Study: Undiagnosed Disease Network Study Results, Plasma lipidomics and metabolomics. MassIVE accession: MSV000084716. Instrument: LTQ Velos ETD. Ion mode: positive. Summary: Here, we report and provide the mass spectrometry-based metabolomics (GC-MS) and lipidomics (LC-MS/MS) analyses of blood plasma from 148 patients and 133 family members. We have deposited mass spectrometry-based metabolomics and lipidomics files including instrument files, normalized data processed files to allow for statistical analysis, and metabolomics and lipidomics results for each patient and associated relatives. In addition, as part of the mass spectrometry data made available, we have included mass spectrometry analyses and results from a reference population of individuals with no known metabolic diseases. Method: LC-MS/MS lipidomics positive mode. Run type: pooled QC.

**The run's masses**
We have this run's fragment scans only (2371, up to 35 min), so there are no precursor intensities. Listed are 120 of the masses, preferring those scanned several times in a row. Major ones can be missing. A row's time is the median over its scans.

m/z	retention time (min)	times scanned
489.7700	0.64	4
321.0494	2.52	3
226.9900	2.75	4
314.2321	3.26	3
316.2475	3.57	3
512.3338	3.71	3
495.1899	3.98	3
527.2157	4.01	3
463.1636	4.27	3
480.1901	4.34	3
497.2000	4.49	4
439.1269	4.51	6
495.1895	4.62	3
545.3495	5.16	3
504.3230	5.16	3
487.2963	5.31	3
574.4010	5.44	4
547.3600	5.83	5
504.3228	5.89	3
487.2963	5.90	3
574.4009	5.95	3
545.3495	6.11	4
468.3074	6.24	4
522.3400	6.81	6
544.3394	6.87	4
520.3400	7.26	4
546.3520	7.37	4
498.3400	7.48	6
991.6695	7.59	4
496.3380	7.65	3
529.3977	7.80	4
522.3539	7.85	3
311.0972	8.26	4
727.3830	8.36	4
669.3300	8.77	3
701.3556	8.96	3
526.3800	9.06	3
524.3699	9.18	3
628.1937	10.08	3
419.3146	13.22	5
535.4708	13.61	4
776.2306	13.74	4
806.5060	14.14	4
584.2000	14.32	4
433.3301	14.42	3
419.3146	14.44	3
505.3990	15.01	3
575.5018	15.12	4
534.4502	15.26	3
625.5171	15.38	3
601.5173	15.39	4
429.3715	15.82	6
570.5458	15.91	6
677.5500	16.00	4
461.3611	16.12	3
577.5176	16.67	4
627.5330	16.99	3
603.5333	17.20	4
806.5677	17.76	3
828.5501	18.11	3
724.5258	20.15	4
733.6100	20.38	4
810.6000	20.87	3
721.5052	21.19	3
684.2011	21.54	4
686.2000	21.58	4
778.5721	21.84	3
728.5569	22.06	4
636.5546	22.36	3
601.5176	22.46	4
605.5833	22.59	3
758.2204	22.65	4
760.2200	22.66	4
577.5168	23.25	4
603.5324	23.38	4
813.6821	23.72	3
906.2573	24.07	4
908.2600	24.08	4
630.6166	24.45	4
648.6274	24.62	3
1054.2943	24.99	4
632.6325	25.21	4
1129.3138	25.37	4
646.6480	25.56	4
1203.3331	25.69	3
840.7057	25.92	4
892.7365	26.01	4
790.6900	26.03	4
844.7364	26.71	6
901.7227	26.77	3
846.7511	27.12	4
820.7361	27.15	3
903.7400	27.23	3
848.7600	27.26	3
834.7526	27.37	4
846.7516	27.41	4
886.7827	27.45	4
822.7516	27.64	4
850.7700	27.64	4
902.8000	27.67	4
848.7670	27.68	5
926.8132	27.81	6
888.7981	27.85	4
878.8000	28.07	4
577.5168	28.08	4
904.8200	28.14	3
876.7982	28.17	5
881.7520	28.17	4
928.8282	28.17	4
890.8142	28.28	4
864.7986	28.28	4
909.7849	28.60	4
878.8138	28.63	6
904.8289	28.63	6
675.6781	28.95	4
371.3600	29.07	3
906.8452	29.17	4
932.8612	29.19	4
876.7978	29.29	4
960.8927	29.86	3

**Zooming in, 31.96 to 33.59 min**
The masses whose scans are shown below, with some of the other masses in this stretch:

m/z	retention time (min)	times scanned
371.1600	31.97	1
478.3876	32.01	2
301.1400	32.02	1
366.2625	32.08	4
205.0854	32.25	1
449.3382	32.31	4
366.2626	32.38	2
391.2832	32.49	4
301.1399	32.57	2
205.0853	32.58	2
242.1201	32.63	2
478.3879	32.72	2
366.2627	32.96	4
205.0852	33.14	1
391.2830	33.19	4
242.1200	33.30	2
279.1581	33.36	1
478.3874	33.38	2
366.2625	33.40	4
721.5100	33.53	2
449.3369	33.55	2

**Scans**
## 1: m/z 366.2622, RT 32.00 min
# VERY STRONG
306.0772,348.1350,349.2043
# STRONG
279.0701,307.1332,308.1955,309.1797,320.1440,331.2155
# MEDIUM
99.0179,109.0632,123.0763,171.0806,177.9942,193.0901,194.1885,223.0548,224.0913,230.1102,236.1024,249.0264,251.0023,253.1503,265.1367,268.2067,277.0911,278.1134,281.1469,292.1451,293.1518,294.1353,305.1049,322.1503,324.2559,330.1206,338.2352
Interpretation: Tentative composition C21H36NO4+. A better scan would help confirm this. Much of the strong signal is not assigned to this ion.

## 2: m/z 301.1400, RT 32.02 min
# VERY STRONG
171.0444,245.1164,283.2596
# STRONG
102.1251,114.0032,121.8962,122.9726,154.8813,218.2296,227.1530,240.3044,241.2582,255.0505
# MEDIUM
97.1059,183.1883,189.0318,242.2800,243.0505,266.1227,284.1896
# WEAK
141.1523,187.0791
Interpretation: Tentative composition C16H22NaO4+. A better scan would help confirm this.

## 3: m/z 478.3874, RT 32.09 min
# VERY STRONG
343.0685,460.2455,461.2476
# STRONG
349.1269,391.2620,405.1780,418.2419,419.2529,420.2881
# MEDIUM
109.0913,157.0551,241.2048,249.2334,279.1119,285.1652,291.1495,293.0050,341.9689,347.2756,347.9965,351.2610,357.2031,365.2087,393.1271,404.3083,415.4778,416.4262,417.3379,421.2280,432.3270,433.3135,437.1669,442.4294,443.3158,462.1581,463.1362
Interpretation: Tentative composition C29H52NO4+. A better scan would help confirm this. Much of the strong signal is not assigned to this ion.

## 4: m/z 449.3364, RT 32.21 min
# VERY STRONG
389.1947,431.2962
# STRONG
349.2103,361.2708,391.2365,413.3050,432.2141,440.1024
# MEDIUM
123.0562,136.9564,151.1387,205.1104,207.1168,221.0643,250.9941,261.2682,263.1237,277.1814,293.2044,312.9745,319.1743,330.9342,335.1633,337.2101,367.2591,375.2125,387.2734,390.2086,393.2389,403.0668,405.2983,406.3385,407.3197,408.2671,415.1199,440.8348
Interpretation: Tentative composition C26H45N2O4+. A better scan would help confirm this. Much of the strong signal is not assigned to this ion.

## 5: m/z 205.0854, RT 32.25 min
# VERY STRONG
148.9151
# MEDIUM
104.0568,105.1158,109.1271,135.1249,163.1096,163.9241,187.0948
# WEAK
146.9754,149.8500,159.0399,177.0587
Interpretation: Tentative composition C12H13O3+. A better scan would help confirm this. Much of the strong signal is not assigned to this ion.

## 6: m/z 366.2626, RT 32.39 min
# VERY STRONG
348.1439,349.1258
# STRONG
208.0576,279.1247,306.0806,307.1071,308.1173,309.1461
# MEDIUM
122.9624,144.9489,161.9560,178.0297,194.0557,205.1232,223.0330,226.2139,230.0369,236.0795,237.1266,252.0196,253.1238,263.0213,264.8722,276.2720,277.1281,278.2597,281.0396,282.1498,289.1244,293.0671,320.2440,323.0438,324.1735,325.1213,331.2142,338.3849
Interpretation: Tentative composition C21H36NO4+. Much of the strong signal is not assigned to this ion.

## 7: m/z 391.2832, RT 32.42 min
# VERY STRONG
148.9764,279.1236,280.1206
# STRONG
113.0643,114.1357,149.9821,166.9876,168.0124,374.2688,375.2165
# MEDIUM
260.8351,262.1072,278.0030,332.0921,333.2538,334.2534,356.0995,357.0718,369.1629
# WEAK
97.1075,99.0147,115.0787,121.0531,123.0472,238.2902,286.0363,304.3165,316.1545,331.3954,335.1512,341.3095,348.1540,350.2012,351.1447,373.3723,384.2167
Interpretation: Tentative composition C24H39O4+. Much of the strong signal is not assigned to this ion.

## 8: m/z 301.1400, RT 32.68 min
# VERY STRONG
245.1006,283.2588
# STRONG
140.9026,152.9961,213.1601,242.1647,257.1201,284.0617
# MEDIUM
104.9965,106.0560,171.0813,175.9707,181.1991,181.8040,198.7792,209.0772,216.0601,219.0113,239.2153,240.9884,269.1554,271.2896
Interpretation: Tentative composition C16H22NaO4+. A better scan would help confirm this.

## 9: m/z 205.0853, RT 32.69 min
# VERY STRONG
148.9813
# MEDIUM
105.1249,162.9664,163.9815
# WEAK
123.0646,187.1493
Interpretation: Tentative composition C12H13O3+. A better scan would help confirm this. Much of the strong signal is not assigned to this ion.

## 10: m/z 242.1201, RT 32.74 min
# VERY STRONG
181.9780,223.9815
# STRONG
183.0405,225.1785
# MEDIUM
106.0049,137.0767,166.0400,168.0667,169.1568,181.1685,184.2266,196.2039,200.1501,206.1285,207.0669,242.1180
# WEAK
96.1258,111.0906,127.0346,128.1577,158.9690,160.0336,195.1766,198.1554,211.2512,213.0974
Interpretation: Tentative composition C12H20NO2S+. A better scan would help confirm this. Much of the strong signal is not assigned to this ion.

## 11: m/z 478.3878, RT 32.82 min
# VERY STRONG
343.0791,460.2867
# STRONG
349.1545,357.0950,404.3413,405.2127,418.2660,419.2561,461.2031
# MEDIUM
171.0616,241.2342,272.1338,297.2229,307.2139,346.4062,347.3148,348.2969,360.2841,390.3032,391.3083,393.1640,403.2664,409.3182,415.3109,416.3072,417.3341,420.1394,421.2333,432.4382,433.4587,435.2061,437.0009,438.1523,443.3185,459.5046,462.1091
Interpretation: Tentative composition C29H52NO4+. Much of the strong signal is not assigned to this ion.

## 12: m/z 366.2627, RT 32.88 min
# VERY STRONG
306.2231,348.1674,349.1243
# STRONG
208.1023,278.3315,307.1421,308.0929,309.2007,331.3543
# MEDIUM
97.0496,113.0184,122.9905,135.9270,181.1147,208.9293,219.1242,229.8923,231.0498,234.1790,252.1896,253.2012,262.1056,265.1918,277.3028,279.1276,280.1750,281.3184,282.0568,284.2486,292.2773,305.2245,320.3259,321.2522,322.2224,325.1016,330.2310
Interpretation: Tentative composition C21H36NO4+. A better scan would help confirm this. Much of the strong signal is not assigned to this ion.

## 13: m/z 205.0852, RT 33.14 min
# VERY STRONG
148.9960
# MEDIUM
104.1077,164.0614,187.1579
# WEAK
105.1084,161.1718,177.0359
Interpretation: The ion is C12H13O3+. A better scan would help confirm this. Much of the strong signal is not assigned to this ion.

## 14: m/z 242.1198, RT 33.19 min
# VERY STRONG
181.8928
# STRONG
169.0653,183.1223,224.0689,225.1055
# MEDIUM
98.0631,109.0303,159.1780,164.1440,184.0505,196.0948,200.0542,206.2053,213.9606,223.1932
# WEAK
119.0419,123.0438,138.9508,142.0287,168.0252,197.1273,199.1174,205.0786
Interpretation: Tentative composition C12H20NO2S+. A better scan would help confirm this. Much of the strong signal is not assigned to this ion.

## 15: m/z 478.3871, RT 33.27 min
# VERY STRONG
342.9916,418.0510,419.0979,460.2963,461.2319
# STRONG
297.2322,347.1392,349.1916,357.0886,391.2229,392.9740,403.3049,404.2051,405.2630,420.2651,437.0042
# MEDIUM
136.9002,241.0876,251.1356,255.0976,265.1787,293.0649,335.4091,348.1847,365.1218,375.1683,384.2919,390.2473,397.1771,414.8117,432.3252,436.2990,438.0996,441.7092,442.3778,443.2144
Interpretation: Tentative composition C29H52NO4+. A better scan would help confirm this. Much of the strong signal is not assigned to this ion.

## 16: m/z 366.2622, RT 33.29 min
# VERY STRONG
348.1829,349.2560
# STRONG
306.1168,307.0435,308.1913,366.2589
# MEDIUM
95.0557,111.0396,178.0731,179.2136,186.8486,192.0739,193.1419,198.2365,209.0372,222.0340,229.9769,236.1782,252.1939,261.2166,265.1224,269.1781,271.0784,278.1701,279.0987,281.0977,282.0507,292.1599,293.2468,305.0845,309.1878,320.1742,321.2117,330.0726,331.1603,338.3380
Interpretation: Tentative composition C21H36NO4+. A better scan would help confirm this. Much of the strong signal is not assigned to this ion.

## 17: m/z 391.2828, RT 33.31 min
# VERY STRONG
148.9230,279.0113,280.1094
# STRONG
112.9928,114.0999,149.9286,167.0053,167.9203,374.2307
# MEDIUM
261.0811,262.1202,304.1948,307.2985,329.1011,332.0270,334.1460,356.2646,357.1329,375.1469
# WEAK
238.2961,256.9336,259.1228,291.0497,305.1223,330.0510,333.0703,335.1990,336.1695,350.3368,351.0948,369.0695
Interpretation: Tentative composition C24H39O4+. A better scan would help confirm this. Much of the strong signal is not assigned to this ion.

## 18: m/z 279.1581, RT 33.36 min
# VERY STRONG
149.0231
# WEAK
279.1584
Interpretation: Likely formula C16H22O4 ([M+H]+, ion C16H23O4+). Likely class: Benzene and substituted derivatives.
Possible structures for C16H22O4 [M+H]+ (probability): 0.27 Dibutyl phthalate, CCCCOC(=O)c1ccccc1C(=O)OCCCC | 0.07 Diisobutyl phthalate, CC(C)COC(=O)c1ccccc1C(=O)OCC(C)C | 0.06 Octyl hydrogen phthalate, CCCCCCCCOC(=O)c1ccccc1C(=O)O | 0.60 other
Annotated peaks: 279.1584 C16H23O4+ precursor | 149.0231 C8H5O3+

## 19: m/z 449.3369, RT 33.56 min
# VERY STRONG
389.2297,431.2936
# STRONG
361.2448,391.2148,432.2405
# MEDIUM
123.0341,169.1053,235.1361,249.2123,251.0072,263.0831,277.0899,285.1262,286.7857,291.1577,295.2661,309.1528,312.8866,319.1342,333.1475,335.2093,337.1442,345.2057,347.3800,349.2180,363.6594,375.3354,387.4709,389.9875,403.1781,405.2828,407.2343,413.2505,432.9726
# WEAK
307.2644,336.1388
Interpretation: Tentative composition C26H45N2O4+. A better scan would help confirm this. Much of the strong signal is not assigned to this ion.

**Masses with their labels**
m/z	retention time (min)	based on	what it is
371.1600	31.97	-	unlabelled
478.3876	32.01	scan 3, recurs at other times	tentatively C29H52NO4+ (the spectrum may be mixed) (perhaps background, or a peak's tail)
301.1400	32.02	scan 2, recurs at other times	tentatively C16H22NaO4+ (perhaps background, or a peak's tail)
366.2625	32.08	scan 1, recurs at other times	tentatively C21H36NO4+ (the spectrum may be mixed) (perhaps background, or a peak's tail)
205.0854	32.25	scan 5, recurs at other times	tentatively C12H13O3+ (the spectrum may be mixed) (perhaps background, or a peak's tail)
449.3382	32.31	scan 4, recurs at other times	tentatively C26H45N2O4+ (the spectrum may be mixed) (perhaps background, or a peak's tail)
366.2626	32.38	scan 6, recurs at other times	tentatively C21H36NO4+ (the spectrum may be mixed) (perhaps background, or a peak's tail)
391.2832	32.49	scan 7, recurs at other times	tentatively C24H39O4+ (the spectrum may be mixed) (perhaps background, or a peak's tail)
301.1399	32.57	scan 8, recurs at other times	tentatively C16H22NaO4+ (perhaps background, or a peak's tail)
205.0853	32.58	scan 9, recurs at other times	tentatively C12H13O3+ (the spectrum may be mixed) (perhaps background, or a peak's tail)
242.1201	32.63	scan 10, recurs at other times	tentatively C12H20NO2S+ (the spectrum may be mixed) (perhaps background, or a peak's tail)
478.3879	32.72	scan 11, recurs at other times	tentatively C29H52NO4+ (the spectrum may be mixed) (perhaps background, or a peak's tail)
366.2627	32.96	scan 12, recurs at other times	tentatively C21H36NO4+ (the spectrum may be mixed) (perhaps background, or a peak's tail)
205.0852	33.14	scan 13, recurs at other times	probably C12H13O3+ (the spectrum may be mixed) (perhaps background, or a peak's tail)
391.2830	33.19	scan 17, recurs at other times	tentatively C24H39O4+ (the spectrum may be mixed) (perhaps background, or a peak's tail)
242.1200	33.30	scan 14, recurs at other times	tentatively C12H20NO2S+ (the spectrum may be mixed) (perhaps background, or a peak's tail)
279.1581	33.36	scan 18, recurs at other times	probably C16H22O4 [M+H]+ (perhaps background, or a peak's tail)
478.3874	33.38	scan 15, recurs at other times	tentatively C29H52NO4+ (the spectrum may be mixed) (perhaps background, or a peak's tail)
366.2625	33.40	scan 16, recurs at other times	tentatively C21H36NO4+ (the spectrum may be mixed) (perhaps background, or a peak's tail)
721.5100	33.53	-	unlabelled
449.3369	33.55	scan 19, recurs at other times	tentatively C26H45N2O4+ (the spectrum may be mixed) (perhaps background, or a peak's tail)